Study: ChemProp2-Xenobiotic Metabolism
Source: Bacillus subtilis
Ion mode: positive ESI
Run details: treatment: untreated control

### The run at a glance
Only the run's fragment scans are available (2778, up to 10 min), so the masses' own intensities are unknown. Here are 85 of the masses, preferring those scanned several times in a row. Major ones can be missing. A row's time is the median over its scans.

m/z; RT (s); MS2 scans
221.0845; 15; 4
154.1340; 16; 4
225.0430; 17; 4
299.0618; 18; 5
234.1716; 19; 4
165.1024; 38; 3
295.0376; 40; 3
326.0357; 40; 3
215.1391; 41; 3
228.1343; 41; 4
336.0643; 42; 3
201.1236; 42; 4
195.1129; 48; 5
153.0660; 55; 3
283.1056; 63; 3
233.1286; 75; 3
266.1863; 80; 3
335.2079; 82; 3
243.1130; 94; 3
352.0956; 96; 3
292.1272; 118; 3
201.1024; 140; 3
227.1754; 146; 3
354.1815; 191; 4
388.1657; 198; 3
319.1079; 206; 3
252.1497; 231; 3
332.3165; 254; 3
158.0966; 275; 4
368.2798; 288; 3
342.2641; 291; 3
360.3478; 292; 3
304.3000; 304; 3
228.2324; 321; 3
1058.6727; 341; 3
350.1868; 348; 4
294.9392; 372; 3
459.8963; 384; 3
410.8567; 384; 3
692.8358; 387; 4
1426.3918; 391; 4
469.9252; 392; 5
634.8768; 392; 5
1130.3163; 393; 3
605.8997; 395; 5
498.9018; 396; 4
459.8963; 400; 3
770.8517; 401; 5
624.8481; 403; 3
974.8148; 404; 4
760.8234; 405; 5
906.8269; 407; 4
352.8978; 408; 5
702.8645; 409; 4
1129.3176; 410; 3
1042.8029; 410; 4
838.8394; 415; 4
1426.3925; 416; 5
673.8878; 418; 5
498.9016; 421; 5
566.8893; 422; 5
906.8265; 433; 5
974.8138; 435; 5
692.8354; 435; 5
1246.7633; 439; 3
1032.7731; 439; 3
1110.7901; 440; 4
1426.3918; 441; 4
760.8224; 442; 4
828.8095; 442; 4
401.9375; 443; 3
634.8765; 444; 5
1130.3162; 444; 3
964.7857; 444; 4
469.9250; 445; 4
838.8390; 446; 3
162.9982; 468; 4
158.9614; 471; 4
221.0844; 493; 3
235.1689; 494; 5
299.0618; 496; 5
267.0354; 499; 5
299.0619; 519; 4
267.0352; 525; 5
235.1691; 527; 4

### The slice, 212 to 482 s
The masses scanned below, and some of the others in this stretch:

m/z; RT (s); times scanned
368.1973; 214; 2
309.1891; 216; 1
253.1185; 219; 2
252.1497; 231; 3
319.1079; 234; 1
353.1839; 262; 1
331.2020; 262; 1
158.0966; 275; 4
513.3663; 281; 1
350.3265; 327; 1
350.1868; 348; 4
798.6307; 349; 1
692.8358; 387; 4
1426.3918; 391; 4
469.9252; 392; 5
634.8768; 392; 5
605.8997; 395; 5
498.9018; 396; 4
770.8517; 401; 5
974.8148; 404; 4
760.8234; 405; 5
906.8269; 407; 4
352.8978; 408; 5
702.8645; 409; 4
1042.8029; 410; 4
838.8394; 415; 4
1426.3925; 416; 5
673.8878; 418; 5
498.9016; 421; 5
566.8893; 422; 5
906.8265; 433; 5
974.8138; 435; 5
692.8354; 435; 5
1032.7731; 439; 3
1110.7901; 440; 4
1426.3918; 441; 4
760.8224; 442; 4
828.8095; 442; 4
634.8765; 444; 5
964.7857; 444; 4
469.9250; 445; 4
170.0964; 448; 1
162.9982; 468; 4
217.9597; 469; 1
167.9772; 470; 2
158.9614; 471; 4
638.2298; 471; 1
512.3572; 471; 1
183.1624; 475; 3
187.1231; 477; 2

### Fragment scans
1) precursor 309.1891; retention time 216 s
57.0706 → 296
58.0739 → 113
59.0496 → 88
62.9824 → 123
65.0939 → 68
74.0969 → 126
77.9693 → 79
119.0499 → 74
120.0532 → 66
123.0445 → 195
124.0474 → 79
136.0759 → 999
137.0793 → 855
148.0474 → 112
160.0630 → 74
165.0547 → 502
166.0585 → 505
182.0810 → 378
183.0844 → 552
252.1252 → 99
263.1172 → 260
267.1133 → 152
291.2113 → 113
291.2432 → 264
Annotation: Ion formula C17H26NO4+; adduct and structure open. The selected precursor is its M+1 isotope peak.

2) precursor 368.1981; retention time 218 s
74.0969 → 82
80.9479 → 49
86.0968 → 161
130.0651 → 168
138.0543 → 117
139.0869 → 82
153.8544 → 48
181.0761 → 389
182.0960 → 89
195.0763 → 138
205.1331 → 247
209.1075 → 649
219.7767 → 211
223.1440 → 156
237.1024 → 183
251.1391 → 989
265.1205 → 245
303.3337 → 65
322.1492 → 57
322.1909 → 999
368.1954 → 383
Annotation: Ion formula C21H26N3O3+; adduct and structure open.
Annotated peaks:
  74.0969 C4H12N+
  86.0968 C5H12N+
  130.0651 C9H8N+
  138.0543 C7H8NO2+
  139.0869 C7H11N2O+
  181.0761 C12H9N2+
  182.0960 C13H12N+
  195.0763 C9H11N2O3+
  205.1331 C12H17N2O+
  209.1075 C14H13N2+
  223.1440 C12H19N2O2+
  237.1024 C15H13N2O+
  251.1391 C13H19N2O3+
  368.1954 C21H26N3O3+ (precursor)

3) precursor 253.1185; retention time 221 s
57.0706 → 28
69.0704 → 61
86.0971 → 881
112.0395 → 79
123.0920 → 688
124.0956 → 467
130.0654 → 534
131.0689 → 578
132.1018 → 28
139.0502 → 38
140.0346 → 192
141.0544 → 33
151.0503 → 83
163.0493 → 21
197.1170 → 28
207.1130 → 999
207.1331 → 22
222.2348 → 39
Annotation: Likely formula C12H16N2O4 ([M+H]+, ion C12H17N2O4+). Class: Carboxylic acids and derivatives. This scan alone may not settle the call.
Annotated peaks:
  69.0704 C5H9+
  86.0971 C5H12N+
  112.0395 C5H6NO2+
  123.0920 C7H11N2+
  130.0654 C9H8N+
  140.0346 C6H6NO3+
  151.0503 C7H7N2O2+
  207.1130 C11H15N2O2+
Chance of each structure for C12H16N2O4 [M+H]+:
  CCC(C)C(NC(=O)c1ncccc1O)C(=O)O (36%)
  CCC(C)C(NC(=O)c1ccc[nH]c1=O)C(=O)O (4%)
  not listed (60%)

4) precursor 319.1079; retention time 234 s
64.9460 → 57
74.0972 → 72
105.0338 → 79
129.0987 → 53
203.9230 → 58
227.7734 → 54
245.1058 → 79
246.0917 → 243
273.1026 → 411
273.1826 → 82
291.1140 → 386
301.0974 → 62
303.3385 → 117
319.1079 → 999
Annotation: Likely formula C19H14N2O3 ([M+H]+, ion C19H15N2O3+).
Annotated peaks:
  105.0338 C7H5O+
  246.0917 C17H12NO+
  273.1026 C18H13N2O+
  291.1140 C18H15N2O2+
  301.0974 C19H13N2O2+
  319.1079 C19H15N2O3+ (precursor)
Chance of each structure for C19H14N2O3 [M+H]+:
  COc1ccccc1-c1nc(C(=O)O)cc2c1[nH]c1ccccc12 (9%)
  COc1ccc(-c2nc(C(=O)O)cc3c2[nH]c2ccccc23)cc1 (6%)
  not listed (85%)

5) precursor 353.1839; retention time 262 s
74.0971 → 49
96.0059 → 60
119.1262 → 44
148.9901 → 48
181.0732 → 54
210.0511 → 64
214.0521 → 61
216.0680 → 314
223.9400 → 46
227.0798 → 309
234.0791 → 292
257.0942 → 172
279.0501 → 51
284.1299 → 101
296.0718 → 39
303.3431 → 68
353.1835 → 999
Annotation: Best ion formula, uncertain: C19H26N2NaO3+.

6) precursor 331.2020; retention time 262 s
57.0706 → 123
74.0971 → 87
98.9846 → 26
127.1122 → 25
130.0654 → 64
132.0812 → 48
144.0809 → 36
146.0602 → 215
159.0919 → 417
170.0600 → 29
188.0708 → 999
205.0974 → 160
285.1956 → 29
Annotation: [M+H]+, C19H26N2O3, CCCCCCCC(=O)NC(Cc1c[nH]c2ccccc12)C(=O)O, Trp-C8:0 [level 2] Regioisomers cannot be ruled out by MS2.
Annotated peaks:
  57.0706 C4H9+ (piece *CCCC)
  127.1122 C8H15O+ (piece *C(=O)CCCCCCC)
  130.0654 C9H8N+ indolylmethyl (quinolinium)
  132.0812 C9H10N+ (piece *Cc1c[nH]c2ccccc12)
  144.0809 C10H10N+
  146.0602 C9H8NO+
  159.0919 C10H11N2+ tryptophan immonium
  170.0600 C11H8NO+
  188.0708 C11H10NO2+ (piece *C(Cc1c[nH]c2ccccc12)C(=O)O)
  205.0974 C11H13N2O2+ (piece *NC(Cc1c[nH]c2ccccc12)C(=O)O)

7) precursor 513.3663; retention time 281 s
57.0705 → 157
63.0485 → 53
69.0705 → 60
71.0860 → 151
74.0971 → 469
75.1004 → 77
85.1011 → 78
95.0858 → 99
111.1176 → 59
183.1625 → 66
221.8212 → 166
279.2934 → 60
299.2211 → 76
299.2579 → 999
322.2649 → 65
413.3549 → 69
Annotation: By mass alone: 95.0858 C7H11+, 85.1011 C6H13+, 71.0860 C5H11+. No formula scored well. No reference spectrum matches.

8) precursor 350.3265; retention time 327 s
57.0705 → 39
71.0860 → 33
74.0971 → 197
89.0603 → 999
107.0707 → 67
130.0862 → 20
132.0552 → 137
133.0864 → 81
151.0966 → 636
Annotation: Tentatively 2-[2-(2-tridecoxyethoxy)ethoxy]ethanol, CCCCCCCCCCCCCOCCOCCOCCO or a related isomer (C19H40O4, [M+NH4]+). Class: Organooxygen compounds.
Annotated peaks:
  107.0707 C4H11O3+
  151.0966 C6H15O4+

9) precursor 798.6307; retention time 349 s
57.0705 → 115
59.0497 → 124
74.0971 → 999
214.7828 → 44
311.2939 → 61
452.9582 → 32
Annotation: By mass alone: 74.0971 C4H12N+, 59.0497 C3H7O+. No formula scored well. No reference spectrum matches.

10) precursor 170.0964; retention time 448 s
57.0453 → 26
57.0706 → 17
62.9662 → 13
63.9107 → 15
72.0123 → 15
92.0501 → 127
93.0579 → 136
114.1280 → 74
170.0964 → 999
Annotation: Ion formula C12H12N+; adduct and structure open.
Annotated peaks:
  92.0501 C6H6N+
  93.0579 C6H7N+•
  170.0964 C12H12N+ (precursor)

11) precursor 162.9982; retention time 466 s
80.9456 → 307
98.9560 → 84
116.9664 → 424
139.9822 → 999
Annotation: Likely inorganic or metal-containing ion.

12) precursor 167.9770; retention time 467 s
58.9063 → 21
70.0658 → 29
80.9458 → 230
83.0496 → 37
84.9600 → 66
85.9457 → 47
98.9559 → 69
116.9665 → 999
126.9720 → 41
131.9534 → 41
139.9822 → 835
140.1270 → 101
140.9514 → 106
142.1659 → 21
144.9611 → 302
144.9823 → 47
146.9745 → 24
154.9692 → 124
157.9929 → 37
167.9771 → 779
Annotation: Likely inorganic or metal-containing ion.

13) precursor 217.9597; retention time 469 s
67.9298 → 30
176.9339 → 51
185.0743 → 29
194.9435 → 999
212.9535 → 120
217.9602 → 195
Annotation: Likely inorganic or metal-containing ion.

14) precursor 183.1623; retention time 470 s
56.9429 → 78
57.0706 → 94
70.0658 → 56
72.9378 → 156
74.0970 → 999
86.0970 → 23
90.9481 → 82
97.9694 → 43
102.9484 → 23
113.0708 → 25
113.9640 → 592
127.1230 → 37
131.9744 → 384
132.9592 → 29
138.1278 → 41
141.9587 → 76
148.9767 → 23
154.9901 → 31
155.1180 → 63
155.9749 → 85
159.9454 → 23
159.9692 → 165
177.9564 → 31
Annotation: By mass alone: 74.0970 C4H12N+. No formula scored well. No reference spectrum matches.

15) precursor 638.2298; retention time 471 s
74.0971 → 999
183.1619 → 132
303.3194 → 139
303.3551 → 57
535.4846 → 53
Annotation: By mass alone: 74.0971 C4H12N+. Ranked ion formulas (unconfirmed): C26H40NO17+, score 0.57. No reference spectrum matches.

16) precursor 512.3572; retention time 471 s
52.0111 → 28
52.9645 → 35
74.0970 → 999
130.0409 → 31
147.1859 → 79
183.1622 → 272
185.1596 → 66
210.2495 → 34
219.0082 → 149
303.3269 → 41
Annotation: By mass alone: 74.0970 C4H12N+. Ranked ion formulas (unconfirmed): C28H50NO7+, score 0.18. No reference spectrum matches.

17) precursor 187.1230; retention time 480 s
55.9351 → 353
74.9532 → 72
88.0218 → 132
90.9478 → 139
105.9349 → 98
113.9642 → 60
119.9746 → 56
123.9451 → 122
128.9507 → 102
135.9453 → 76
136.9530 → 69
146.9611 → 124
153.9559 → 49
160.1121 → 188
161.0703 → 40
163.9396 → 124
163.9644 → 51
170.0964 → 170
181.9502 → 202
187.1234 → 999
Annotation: Ion formula C12H15N2+; adduct and structure open. This scan alone may not settle the call.

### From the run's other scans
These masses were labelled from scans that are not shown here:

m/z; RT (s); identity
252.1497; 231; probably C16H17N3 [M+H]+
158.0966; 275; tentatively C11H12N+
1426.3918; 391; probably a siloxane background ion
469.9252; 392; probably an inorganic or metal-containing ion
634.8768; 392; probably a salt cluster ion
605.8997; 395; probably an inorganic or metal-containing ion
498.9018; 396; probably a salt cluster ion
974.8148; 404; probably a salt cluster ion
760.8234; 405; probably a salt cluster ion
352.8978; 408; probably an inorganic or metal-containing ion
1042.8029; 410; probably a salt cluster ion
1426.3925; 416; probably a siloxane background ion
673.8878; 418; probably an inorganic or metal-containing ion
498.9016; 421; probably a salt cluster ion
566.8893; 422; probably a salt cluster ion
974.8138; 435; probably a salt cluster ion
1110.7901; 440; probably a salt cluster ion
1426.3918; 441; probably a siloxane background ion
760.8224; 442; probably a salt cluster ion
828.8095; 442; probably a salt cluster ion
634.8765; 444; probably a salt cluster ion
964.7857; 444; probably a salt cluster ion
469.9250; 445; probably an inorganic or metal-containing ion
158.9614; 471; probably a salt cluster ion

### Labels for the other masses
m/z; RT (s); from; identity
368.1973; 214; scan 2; C21H26N3O3+
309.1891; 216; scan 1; perhaps an isotope peak of C17H26NO4+
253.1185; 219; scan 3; probably C12H16N2O4 [M+H]+
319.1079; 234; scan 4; probably C19H14N2O3 [M+H]+
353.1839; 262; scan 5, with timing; probably [M+Na]+ of the molecule that gives 331.2020 (putatively Trp-C8:0)
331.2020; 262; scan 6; putatively Trp-C8:0, C19H26N2O3 [M+H]+
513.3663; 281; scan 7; not assigned
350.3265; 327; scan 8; tentatively 2-[2-(2-tridecoxyethoxy)ethoxy]ethanol or an isomer, C19H40O4 [M+NH4]+, usually a lab contaminant
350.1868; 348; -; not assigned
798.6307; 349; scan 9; not assigned
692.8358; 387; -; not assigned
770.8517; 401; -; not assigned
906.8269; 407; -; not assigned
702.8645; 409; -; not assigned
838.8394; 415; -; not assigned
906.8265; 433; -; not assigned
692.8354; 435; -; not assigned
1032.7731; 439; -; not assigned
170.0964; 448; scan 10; C12H12N+
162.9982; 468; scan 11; probably an inorganic or metal-containing ion
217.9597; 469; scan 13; probably an inorganic or metal-containing ion
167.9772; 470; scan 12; probably an inorganic or metal-containing ion
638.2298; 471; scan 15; not assigned
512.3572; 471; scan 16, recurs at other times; not assigned (perhaps background, or a peak's tail)
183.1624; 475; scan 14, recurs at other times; not assigned (perhaps background, or a peak's tail)
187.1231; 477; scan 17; probably C12H15N2+

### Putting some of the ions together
- At 262 s, 2 masses probably come from one molecule, putatively Trp-C8:0 (C19H26N2O3): 331.2020 [M+H]+ and 353.1839 [M+Na]+.